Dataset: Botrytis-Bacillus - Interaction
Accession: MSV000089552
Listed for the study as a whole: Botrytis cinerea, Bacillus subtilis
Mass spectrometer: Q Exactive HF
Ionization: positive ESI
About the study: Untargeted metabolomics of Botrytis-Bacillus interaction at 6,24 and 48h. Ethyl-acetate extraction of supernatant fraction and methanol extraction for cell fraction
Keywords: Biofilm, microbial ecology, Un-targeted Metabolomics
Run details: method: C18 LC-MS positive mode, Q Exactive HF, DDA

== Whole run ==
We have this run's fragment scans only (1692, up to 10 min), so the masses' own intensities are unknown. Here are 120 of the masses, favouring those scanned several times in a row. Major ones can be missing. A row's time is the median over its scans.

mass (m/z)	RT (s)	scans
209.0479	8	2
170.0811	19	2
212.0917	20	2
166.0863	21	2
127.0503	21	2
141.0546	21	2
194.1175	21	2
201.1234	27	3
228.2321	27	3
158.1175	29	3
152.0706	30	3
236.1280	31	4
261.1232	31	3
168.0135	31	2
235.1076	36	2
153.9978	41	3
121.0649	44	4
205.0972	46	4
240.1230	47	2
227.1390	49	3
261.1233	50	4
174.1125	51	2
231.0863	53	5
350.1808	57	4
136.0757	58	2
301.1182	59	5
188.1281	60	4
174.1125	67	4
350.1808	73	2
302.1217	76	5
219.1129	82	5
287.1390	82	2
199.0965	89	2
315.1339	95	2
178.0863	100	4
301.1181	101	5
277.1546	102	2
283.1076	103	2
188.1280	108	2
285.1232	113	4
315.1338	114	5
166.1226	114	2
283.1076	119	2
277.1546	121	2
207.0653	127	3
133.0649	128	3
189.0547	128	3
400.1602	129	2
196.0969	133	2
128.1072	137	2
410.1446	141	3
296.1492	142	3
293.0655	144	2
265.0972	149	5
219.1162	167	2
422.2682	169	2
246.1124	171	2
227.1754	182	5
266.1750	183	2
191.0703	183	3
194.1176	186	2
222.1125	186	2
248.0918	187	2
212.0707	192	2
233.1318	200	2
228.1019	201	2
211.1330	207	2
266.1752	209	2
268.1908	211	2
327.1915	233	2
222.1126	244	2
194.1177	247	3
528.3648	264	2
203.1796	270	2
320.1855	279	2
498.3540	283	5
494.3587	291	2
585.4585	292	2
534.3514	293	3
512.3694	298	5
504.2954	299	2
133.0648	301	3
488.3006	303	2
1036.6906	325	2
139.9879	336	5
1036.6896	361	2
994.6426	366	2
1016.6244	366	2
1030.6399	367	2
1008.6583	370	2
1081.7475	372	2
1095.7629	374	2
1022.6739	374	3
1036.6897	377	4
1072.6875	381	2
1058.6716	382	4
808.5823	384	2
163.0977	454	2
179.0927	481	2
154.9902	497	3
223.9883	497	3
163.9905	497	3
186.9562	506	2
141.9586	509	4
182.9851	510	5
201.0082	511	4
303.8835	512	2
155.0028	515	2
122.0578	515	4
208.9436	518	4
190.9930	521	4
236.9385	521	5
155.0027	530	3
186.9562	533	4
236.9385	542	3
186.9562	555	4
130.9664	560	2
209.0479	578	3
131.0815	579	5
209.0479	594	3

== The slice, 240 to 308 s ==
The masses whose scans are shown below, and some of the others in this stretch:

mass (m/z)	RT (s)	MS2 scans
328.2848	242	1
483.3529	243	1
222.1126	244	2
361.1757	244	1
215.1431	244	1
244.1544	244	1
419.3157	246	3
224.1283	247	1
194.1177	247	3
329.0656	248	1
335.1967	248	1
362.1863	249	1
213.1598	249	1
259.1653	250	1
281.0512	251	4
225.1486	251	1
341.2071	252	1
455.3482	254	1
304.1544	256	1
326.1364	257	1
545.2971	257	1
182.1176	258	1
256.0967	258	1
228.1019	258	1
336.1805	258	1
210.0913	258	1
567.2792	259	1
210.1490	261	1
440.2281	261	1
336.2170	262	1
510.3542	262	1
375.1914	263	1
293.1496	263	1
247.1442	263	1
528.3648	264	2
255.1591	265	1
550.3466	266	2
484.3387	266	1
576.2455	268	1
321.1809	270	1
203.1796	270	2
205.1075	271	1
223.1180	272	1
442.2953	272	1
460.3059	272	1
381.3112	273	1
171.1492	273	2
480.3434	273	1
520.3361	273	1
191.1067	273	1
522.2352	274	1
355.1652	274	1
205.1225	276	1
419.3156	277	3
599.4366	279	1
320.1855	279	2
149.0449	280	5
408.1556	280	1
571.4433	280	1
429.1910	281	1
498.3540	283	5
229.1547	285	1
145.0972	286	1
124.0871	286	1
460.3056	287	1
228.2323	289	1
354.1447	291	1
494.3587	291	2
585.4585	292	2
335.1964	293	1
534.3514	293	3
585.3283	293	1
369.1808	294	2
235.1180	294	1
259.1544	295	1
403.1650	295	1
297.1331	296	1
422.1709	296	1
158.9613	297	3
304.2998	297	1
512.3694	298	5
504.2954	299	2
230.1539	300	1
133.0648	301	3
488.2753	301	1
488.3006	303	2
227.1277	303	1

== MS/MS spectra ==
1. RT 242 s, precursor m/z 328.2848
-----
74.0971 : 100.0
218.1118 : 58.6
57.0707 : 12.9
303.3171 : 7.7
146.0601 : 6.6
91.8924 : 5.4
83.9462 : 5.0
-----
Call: Composition C19H38NO3+; not identified further.
Peaks:
  74.0971 C4H12N+
  57.0707 C4H9+

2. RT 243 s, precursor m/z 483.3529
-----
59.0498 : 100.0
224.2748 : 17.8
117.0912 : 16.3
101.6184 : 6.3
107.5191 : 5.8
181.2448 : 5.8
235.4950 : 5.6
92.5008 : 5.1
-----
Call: Likely PPG (8), CC(O)COC(C)COC(C)COC(C)COC(C)COC(C)COC(C)COC(C)CO or a close isomer (C24H50O9, [M+H]+).
Peaks:
  117.0912 C6H13O2+
  59.0498 C3H7O+
Structure candidates for C24H50O9 [M+H]+, most likely first:
  PPG (8), CC(O)COC(C)COC(C)COC(C)COC(C)COC(C)COC(C)COC(C)CO: 44%
  CC(O)COCC(C)OC(C)(C)OC(C)COCC(C)OC(C)(C)OC(C)COCC(C)O: 9%
  CC(O)COC(C)COC(C)COC(C)COCC(C)OCC(C)OCC(C)OCC(C)O: 5%
  not listed: 42%

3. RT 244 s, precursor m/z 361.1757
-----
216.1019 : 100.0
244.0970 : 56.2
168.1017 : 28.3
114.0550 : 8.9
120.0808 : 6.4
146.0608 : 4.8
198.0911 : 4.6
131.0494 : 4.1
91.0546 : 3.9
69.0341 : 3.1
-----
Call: Candidate ion formulas, none certain: C19H25N2O5+, score 0.87. Top candidate: [M+H]+ of C19H24N2O5. If C19H25N2O5+: assigned ions: 244.0970 C14H14NO3+, 216.1019 C13H14NO2+, 198.0911 C13H12NO+, 168.1017 C9H14NO2+, 146.0608 C9H8NO+, 131.0494 C9H7O+, 120.0808 C8H10N+, 114.0550 C5H8NO2+.

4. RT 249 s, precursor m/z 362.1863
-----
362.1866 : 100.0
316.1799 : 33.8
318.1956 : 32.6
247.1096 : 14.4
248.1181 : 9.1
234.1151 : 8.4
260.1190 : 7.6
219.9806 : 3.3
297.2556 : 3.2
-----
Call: C22H24N3O2+; most likely C22H23N3O2 as [M+H]+. No structure assigned.

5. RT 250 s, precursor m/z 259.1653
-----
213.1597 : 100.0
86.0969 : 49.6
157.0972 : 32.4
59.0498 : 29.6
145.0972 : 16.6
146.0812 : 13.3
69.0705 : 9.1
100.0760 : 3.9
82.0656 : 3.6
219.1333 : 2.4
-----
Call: [M+H]+ of C12H22N2O4; a weak lead is CC(C)CC(=NO)C(=O)NC(CC(C)C)C(=O)O or something close to it.
Peaks:
  213.1597 C11H21N2O2+ (CH2O2 lost)
  157.0972 C7H13N2O2+ (C5H10O2 lost)
  146.0812 C6H12NO3+ (C6H11NO lost)
  145.0972 C6H13N2O2+ (C6H10O2 lost)
  86.0969 C5H12N+ (C7H11NO4 lost)
  69.0705 C5H9+ (C7H14N2O4 lost)
  59.0498 C3H7O+

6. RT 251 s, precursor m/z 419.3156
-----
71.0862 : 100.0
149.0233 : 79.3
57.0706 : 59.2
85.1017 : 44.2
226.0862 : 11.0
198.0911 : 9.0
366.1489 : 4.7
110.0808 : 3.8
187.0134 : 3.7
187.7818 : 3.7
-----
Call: C26H43O4+; most likely C26H42O4 as [M+H]+. No structure assigned.
Peaks:
  149.0233 C8H5O3+
  85.1017 C6H13+
  71.0862 C5H11+
  57.0706 C4H9+

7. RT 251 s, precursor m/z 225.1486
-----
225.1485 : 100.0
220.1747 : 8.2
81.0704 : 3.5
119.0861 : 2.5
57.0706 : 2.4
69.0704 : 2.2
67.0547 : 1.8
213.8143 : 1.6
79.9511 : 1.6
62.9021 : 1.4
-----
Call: Best ion formula, uncertain: C13H21O3+.

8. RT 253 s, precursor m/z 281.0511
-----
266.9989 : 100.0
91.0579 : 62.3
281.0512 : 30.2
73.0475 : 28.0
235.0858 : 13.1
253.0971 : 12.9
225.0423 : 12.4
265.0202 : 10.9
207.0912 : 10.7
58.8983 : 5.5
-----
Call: Likely siloxane background ion.

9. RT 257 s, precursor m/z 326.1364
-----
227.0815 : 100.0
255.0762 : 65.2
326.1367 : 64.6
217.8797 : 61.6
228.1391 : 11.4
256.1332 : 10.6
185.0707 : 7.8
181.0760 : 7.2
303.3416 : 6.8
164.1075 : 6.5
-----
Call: Composition C17H21NNaO4+; not identified further. Another ion of the same compound would help confirm this.

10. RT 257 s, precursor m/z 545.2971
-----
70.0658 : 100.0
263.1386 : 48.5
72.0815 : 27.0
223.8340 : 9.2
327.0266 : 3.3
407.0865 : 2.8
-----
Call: C28H41N4O7+; most likely C28H40N4O7 as [M+H]+. No structure assigned.
Peaks:
  72.0815 C4H10N+
  70.0658 C4H8N+

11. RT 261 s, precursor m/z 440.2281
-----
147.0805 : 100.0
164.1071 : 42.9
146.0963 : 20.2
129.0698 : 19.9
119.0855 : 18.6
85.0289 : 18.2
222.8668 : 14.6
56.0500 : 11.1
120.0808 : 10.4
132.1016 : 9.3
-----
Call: Best ion formula, uncertain: C22H34NO8+.
Peaks:
  164.1071 C10H14NO+
  147.0805 C10H11O+
  146.0963 C10H12N+
  132.1016 C6H14NO2+
  129.0698 C10H9+
  120.0808 C8H10N+
  119.0855 C9H11+
  85.0289 C4H5O2+
  56.0500 C3H6N+

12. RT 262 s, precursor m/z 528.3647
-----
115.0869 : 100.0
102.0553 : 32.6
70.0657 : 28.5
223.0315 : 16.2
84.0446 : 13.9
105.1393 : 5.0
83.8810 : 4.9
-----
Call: Best ion formula, uncertain: C27H50N3O7+.
Peaks:
  115.0869 C5H11N2O+
  102.0553 C4H8NO2+
  84.0446 C4H6NO+
  70.0657 C4H8N+

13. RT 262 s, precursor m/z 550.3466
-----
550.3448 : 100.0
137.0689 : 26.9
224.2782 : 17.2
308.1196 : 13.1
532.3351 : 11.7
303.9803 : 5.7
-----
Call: C27H49N3NaO7+; most likely C27H49N3O7 as [M+Na]+. No structure assigned. Class: Carboxylic acids and derivatives. Another ion of the same compound would help confirm this.
Peaks:
  550.3448 C27H49N3NaO7+ (precursor)
  532.3351 C27H47N3NaO6+ (H2O lost)
  137.0689 C5H10N2NaO+

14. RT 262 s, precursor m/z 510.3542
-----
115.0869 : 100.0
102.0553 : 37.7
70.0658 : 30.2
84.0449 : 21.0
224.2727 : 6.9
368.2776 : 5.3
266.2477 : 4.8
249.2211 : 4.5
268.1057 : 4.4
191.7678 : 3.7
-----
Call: Low-mass fragments fit 115.0869 C5H11N2O+, 102.0553 C4H8NO2+, 84.0449 C4H6NO+, 70.0658 C4H8N+. Commonly read as 84.0449 (glutamate or glutamine fragment), 70.0658 (proline immonium), though other structures fit. Candidate ion formulas, none certain: C27H48N3O6+, score 0.44.

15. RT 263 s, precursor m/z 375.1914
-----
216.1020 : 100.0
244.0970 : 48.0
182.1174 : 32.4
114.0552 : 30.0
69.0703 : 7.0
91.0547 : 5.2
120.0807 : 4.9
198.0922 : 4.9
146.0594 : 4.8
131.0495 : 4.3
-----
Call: C20H27N2O5+; most likely C20H26N2O5 as [M+H]+. No structure assigned. Class: Carboxylic acids and derivatives.
Peaks:
  244.0970 C14H14NO3+ (C6H13NO2 lost)
  216.1020 C13H14NO2+ (C7H13NO3 lost)
  198.0922 C13H12NO+ (C7H15NO4 lost)
  182.1174 C10H16NO2+ (C10H11NO3 lost)
  146.0594 C9H8NO+
  131.0495 C9H7O+
  120.0807 C8H10N+
  114.0552 C5H8NO2+
  91.0547 C7H7+
  69.0703 C5H9+

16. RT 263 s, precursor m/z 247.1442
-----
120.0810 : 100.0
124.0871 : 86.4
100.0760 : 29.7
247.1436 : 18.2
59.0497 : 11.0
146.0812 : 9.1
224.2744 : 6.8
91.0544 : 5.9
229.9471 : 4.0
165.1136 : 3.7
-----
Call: Best ion formula, uncertain: C14H19N2O2+.
Peaks:
  247.1436 C14H19N2O2+ (precursor)
  120.0810 C8H10N+ (C6H9NO2 lost)
  100.0760 C5H10NO+ (C9H9NO lost)
  91.0544 C7H7+ (C7H12N2O2 lost)
  59.0497 C3H7O+ (C11H12N2O lost)

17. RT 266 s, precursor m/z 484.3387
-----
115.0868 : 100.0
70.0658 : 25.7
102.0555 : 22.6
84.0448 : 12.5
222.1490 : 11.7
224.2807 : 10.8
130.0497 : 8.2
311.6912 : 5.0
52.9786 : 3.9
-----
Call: C25H46N3O6+; most likely C25H45N3O6 as [M+H]+. No structure assigned.
Peaks:
  222.1490 C13H20NO2+
  130.0497 C5H8NO3+
  115.0868 C5H11N2O+
  102.0555 C4H8NO2+
  84.0448 C4H6NO+
  70.0658 C4H8N+
Structure candidates for C25H45N3O6 [M+H]+, most likely first:
  CCCCCC=CCCCCCCCC(=O)NC(CCC(=O)O)C(=O)NC(CCCN)C(=O)O (in silico): 11%
  CCCCCC=CCCCCCCCC(=O)NC(CCCN)C(=O)NC(CCC(=O)O)C(=O)O (in silico): 5%
  not listed: 84%

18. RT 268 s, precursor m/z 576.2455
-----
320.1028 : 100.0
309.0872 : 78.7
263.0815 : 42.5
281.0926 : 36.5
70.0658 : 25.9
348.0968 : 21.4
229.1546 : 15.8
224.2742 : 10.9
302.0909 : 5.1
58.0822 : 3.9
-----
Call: C30H34N5O7+; most likely C30H33N5O7 as [M+H]+. No structure assigned.
Peaks:
  348.0968 C16H16N2O7+•
  320.1028 C18H14N3O3+
  309.0872 C17H13N2O4+
  281.0926 C16H13N2O3+
  263.0815 C16H11N2O2+
  229.1546 C11H21N2O3+
  70.0658 C4H8N+

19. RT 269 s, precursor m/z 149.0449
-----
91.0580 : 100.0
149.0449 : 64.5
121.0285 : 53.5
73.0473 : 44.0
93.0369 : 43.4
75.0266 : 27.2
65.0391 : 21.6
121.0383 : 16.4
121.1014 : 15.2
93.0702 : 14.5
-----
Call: Unknown.

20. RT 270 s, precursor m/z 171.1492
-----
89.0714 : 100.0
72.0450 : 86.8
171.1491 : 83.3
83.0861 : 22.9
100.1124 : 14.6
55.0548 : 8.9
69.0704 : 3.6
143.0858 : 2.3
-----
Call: C9H19N2O+; most likely C9H18N2O as [M+H]+. No structure assigned.
Peaks:
  171.1491 C9H19N2O+ (precursor)
  100.1124 C6H14N+ (C3H5NO lost)
  89.0714 C3H9N2O+ (C6H10 lost)
  83.0861 C6H11+ (C3H8N2O lost)
  72.0450 C3H6NO+ (C6H13N lost)
  55.0548 C4H7+ (C5H12N2O lost)
Structure candidates for C9H18N2O [M+H]+, most likely first:
  3-Cyclohexyl-1,1-dimethylurea, CN(C)C(=O)NC1CCCCC1: 28%
  not listed: 72%

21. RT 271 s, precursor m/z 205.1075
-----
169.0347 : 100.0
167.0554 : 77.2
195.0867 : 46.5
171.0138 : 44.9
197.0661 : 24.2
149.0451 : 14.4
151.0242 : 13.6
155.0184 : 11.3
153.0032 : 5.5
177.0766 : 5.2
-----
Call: Mass differences fit C4H8 to 149.0451. Low-mass fragments fit 149.0451 C5H9O5+.

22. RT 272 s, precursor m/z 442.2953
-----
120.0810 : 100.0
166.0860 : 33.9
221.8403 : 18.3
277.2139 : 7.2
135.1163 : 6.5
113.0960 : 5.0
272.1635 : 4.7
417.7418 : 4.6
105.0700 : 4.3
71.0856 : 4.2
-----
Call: C27H40NO4+; most likely C27H39NO4 as [M+H]+. No structure assigned.
Peaks:
  166.0860 C9H12NO2+
  135.1163 C10H15+
  120.0810 C8H10N+
  113.0960 C7H13O+
  105.0700 C8H9+
  71.0856 C5H11+

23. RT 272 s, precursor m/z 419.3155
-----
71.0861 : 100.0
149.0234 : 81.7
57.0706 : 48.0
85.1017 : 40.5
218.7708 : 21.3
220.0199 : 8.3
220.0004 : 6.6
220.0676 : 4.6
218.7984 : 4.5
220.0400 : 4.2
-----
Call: C26H43O4+; most likely C26H42O4 as [M+H]+. No structure assigned.
Peaks:
  149.0234 C8H5O3+
  85.1017 C6H13+
  71.0861 C5H11+
  57.0706 C4H9+

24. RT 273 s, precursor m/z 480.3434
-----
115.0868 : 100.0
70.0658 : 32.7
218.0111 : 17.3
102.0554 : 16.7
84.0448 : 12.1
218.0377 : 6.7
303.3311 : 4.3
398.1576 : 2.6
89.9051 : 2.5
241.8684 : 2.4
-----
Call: Best ion formula, uncertain: C26H46N3O5+. Another ion of the same compound would help confirm this.
Peaks:
  115.0868 C5H11N2O+
  102.0554 C4H8NO2+
  84.0448 C4H6NO+
  70.0658 C4H8N+

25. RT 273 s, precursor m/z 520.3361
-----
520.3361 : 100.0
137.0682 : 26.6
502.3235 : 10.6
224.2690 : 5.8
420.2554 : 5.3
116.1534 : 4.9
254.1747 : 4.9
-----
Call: C26H47N3NaO6+; most likely C26H47N3O6 as [M+Na]+. No structure assigned. Another ion of the same compound would help confirm this.
Peaks:
  520.3361 C26H47N3NaO6+ (precursor)
  254.1747 C14H24NO3+
  137.0682 C5H10N2NaO+

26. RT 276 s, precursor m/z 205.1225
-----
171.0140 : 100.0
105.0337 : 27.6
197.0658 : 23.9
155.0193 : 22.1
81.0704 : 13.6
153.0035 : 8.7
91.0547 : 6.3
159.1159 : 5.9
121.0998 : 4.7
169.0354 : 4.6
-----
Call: C13H17O2+; most likely C13H16O2 as [M+H]+. No structure assigned. Much of the strong signal is not assigned to this ion.

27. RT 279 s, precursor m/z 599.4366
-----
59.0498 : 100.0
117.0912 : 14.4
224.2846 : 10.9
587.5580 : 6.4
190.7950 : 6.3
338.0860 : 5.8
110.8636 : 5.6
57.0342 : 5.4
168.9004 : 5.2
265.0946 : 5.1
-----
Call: [M+H]+ of C30H62O11; best candidate, uncertain: PPG (10), CC(O)COC(C)COC(C)COC(C)COC(C)COC(C)COC(C)COC(C)COC(C)COC(C)CO. This scan alone may not settle the call.
Peaks:
  117.0912 C6H13O2+
  59.0498 C3H7O+
  57.0342 C3H5O+
Structure candidates for C30H62O11 [M+H]+, most likely first:
  PPG (10), CC(O)COC(C)COC(C)COC(C)COC(C)COC(C)COC(C)COC(C)COC(C)COC(C)CO: 57%
  CC(O)COC(C)COC(C)COC(C)COC(C)COCC(C)OCC(C)OCC(C)OCC(C)OCC(C)O: 20%
  not listed: 23%

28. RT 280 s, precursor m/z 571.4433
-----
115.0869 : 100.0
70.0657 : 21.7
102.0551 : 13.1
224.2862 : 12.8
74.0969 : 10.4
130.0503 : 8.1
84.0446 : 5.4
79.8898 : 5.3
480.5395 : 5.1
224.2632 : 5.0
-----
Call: Low-mass fragments fit 130.0503 C5H8NO3+, 115.0869 C5H11N2O+, 102.0551 C4H8NO2+, 84.0446 C4H6NO+, 74.0969 C4H12N+, 70.0657 C4H8N+. Commonly read as 70.0657 (proline immonium), though other structures fit. Candidate ion formulas, none certain: C30H59N4O6+, score 0.14.

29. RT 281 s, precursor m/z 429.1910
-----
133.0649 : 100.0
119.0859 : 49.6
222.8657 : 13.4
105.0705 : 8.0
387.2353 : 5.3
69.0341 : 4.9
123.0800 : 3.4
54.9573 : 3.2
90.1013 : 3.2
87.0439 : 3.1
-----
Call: Best ion formula, uncertain: C24H29O7+.
Peaks:
  133.0649 C9H9O+
  119.0859 C9H11+
  105.0705 C8H9+
  69.0341 C4H5O+

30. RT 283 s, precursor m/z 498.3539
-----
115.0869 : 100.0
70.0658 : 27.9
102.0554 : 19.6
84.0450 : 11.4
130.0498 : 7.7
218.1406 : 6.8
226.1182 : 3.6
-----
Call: Best ion formula, uncertain: C26H48N3O6+.
Peaks:
  130.0498 C5H8NO3+
  115.0869 C5H11N2O+
  102.0554 C4H8NO2+
  84.0450 C4H6NO+
  70.0658 C4H8N+

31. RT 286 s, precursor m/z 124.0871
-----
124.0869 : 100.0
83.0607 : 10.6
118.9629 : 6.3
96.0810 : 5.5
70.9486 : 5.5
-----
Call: Composition C6H10N3+; not identified further.

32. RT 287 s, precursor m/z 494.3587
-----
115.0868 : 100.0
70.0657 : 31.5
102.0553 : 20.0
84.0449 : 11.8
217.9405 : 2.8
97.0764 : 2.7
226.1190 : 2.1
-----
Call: Best ion formula, uncertain: C27H48N3O5+. Class: Carboxylic acids and derivatives.
Peaks:
  115.0868 C5H11N2O+
  102.0553 C4H8NO2+
  84.0449 C4H6NO+
  70.0657 C4H8N+

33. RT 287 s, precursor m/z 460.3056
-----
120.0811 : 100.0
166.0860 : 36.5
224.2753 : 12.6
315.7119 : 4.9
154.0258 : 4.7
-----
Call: C27H42NO5+; most likely C27H41NO5 as [M+H]+. No structure assigned.
Peaks:
  166.0860 C9H12NO2+
  120.0811 C8H10N+

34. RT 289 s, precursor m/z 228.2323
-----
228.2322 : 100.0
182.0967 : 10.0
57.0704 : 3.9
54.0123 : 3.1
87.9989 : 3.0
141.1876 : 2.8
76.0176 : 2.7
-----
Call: Best ion formula, uncertain: C14H30NO+. This scan alone may not settle the call.

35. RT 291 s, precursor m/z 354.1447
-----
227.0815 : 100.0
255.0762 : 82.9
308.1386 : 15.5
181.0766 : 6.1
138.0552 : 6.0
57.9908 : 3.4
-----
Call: [M+H]+ of C19H19N3O4, probably CC(=O)c1nc(C(=O)NC(C(=O)O)C(C)C)cc2c1[nH]c1ccccc12.
Peaks:
  255.0762 C14H11N2O3+ (C5H9NO lost)
  227.0815 C13H11N2O2+ (C6H9NO2 lost)
  181.0766 C12H9N2+ (C7H11NO4 lost)
  138.0552 C7H8NO2+
Structure candidates for C19H19N3O4 [M+H]+, most likely first:
  CC(=O)c1nc(C(=O)NC(C(=O)O)C(C)C)cc2c1[nH]c1ccccc12: 73%
  not listed: 27%

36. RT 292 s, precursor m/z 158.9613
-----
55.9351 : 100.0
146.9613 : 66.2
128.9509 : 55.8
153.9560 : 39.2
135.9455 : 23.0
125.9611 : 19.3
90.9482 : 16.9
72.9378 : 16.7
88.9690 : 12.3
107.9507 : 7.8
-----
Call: Likely salt cluster ion.

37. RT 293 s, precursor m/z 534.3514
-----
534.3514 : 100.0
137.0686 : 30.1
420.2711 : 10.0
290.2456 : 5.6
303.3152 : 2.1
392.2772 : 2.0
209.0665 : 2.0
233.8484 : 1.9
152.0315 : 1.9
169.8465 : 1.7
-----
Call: C27H49N3NaO6+; most likely C27H49N3O6 as [M+Na]+. No structure assigned. Another ion of the same compound would help confirm this.
Peaks:
  534.3514 C27H49N3NaO6+ (precursor)
  290.2456 C17H33NNaO+
  137.0686 C5H10N2NaO+

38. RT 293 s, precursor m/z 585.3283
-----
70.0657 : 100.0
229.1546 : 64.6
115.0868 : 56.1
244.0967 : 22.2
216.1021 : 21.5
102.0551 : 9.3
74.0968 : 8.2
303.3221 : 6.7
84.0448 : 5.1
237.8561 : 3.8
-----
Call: Low-mass fragments fit 115.0868 C5H11N2O+, 102.0551 C4H8NO2+, 84.0448 C4H6NO+, 74.0968 C4H12N+, 70.0657 C4H8N+. Commonly read as 70.0657 (proline immonium), though other structures fit. Candidate ion formulas, none certain: C31H45N4O7+, score 0.16.

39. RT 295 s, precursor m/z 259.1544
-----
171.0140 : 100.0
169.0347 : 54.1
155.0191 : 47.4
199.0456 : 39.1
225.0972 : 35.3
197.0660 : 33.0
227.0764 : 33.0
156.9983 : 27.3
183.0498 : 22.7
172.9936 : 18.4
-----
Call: Best ion formula, uncertain: C13H23O5+. Another ion of the same compound would help confirm this. Much of the strong signal is not assigned to this ion.

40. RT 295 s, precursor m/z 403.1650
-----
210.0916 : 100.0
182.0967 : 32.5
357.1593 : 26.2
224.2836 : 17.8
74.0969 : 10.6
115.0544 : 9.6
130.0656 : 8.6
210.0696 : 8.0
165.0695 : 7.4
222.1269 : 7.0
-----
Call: C24H23N2O4+; most likely C24H22N2O4 as [M+H]+. No structure assigned.
Peaks:
  357.1593 C23H21N2O2+ (CH2O2 lost)
  210.0916 C14H12NO+ (C10H11NO3 lost)
  182.0967 C13H12N+
  165.0695 C13H9+
  130.0656 C9H8N+
  115.0544 C9H7+
  74.0969 C4H12N+

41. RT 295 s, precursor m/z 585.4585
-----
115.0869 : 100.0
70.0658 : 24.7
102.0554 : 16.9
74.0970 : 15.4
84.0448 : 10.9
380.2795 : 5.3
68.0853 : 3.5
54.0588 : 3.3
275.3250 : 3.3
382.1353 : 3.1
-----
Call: Low-mass fragments fit 115.0869 C5H11N2O+, 102.0554 C4H8NO2+, 84.0448 C4H6NO+, 74.0970 C4H12N+, 70.0658 C4H8N+. Commonly read as 70.0658 (proline immonium), though other structures fit. Candidate ion formulas, none certain: C31H61N4O6+, score 0.17.

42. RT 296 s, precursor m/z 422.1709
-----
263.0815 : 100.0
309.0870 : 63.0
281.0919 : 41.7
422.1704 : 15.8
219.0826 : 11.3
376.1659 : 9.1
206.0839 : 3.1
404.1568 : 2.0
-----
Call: C23H24N3O5+; most likely C23H23N3O5 as [M+H]+. No structure assigned.
Peaks:
  422.1704 C23H24N3O5+ (precursor)
  376.1659 C22H22N3O3+ (CH2O2 lost)
  309.0870 C17H13N2O4+ (C6H11NO lost)
  281.0919 C16H13N2O3+ (C7H11NO2 lost)
  263.0815 C16H11N2O2+ (C7H13NO3 lost)
Structure candidates for C23H23N3O5 [M+H]+, most likely first:
  CC(C)CC(NC(=O)c1cc2c([nH]c3ccccc32)c(-c2ccc(CO)o2)n1)C(=O)O (in silico): 11%
  CCC(C)C(NC(=O)c1cc2c([nH]c3ccccc32)c(-c2ccc(CO)o2)n1)C(=O)O (in silico): 8%
  not listed: 81%

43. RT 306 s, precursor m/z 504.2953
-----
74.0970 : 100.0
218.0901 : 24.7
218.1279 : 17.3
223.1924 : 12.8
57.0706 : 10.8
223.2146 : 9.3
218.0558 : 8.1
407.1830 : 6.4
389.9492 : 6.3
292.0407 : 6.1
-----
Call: Best ion formula, uncertain: C28H42NO7+. This scan alone may not settle the call.
Peaks:
  74.0970 C4H12N+
  57.0706 C4H9+

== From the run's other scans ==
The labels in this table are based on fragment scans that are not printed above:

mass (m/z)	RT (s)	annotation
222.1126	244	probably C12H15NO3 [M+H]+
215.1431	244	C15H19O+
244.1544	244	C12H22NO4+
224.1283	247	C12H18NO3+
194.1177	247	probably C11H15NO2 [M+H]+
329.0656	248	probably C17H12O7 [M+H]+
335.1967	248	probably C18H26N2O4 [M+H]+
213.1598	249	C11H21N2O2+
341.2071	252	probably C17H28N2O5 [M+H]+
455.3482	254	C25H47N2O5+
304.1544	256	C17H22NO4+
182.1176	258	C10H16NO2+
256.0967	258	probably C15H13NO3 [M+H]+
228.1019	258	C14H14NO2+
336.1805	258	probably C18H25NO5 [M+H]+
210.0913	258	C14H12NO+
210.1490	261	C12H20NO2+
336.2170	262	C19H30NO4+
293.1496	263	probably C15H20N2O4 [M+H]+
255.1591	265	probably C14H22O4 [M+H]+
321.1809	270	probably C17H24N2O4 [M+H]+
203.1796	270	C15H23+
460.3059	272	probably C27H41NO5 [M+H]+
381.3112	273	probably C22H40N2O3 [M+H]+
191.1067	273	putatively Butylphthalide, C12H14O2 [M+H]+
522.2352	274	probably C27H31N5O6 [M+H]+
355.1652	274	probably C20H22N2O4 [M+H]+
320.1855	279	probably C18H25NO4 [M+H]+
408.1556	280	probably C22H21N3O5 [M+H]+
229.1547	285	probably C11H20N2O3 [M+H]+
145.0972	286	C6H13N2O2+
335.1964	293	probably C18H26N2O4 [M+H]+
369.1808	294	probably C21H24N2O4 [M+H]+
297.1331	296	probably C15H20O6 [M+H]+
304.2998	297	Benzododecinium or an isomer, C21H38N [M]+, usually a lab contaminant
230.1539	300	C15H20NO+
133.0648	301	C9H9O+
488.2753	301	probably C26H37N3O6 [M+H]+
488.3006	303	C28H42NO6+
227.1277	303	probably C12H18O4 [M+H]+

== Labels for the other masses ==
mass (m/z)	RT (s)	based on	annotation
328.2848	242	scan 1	C19H38NO3+
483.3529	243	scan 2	likely PPG (8) or an isomer, C24H50O9 [M+H]+, usually a lab contaminant
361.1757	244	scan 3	unknown
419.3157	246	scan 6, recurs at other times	probably C26H42O4 [M+H]+ (perhaps background, or a peak's tail)
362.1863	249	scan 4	probably C22H23N3O2 [M+H]+
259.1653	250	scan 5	tentatively CC(C)CC(=NO)C(=O)NC(CC(C)C)C(=O)O or an isomer, C12H22N2O4 [M+H]+
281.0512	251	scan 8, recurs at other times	probably a siloxane background ion (perhaps background, or a peak's tail)
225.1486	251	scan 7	tentatively C13H21O3+
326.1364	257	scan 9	probably C17H21NNaO4+
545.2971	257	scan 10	probably C28H40N4O7 [M+H]+
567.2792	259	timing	probably [M+Na]+ of the molecule that gives 545.2971 (C28H40N4O7)
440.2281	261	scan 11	tentatively C22H34NO8+
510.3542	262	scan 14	unknown
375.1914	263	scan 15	probably C20H26N2O5 [M+H]+
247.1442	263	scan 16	tentatively C14H19N2O2+
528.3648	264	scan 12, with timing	probably [M+H]+ of the molecule that gives 550.3466 (C27H49N3O7)
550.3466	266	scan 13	probably C27H49N3O7 [M+Na]+
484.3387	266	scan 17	probably C25H45N3O6 [M+H]+
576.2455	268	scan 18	probably C30H33N5O7 [M+H]+
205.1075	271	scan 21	unknown
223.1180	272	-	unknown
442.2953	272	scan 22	probably C27H39NO4 [M+H]+
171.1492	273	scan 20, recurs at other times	probably C9H18N2O [M+H]+ (perhaps background, or a peak's tail)
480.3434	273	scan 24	tentatively C26H46N3O5+
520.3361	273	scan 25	probably C26H47N3O6 [M+Na]+
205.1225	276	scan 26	probably C13H16O2 [M+H]+ (the spectrum may be mixed)
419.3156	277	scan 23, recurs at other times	probably C26H42O4 [M+H]+ (perhaps background, or a peak's tail)
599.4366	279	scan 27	tentatively PPG (10), C30H62O11 [M+H]+, usually a lab contaminant
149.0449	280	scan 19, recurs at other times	unknown (perhaps background, or a peak's tail)
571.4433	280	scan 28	unknown
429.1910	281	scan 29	tentatively C24H29O7+
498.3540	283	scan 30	tentatively C26H48N3O6+
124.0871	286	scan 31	probably C6H10N3+
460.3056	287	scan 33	probably C27H41NO5 [M+H]+
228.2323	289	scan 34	tentatively C14H30NO+
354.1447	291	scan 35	likely CC(=O)c1nc(C(=O)NC(C(=O)O)C(C)C)cc2c1[nH]c1ccccc12, C19H19N3O4 [M+H]+
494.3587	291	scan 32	tentatively C27H48N3O5+
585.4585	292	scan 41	unknown
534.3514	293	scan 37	probably C27H49N3O6 [M+Na]+
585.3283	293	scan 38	unknown
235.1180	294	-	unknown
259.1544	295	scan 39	tentatively C13H23O5+ (the spectrum may be mixed)
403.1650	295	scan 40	probably C24H22N2O4 [M+H]+
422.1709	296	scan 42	probably C23H23N3O5 [M+H]+
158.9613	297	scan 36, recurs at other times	probably a salt cluster ion (perhaps background, or a peak's tail)
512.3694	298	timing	probably [M+H]+ of the molecule that gives 534.3514 (C27H49N3O6)
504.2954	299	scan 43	tentatively C28H42NO7+

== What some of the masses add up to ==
- At 257 s, 2 masses probably come from one molecule, C28H40N4O7: 545.2971 [M+H]+ and 567.2792 [M+Na]+.
- At 266 s, 2 masses probably come from one molecule, C27H49N3O7: 550.3466 [M+Na]+ and 528.3648 [M+H]+.
- At 293 s, 2 masses probably come from one molecule, C27H49N3O6: 534.3514 [M+Na]+ and 512.3694 [M+H]+.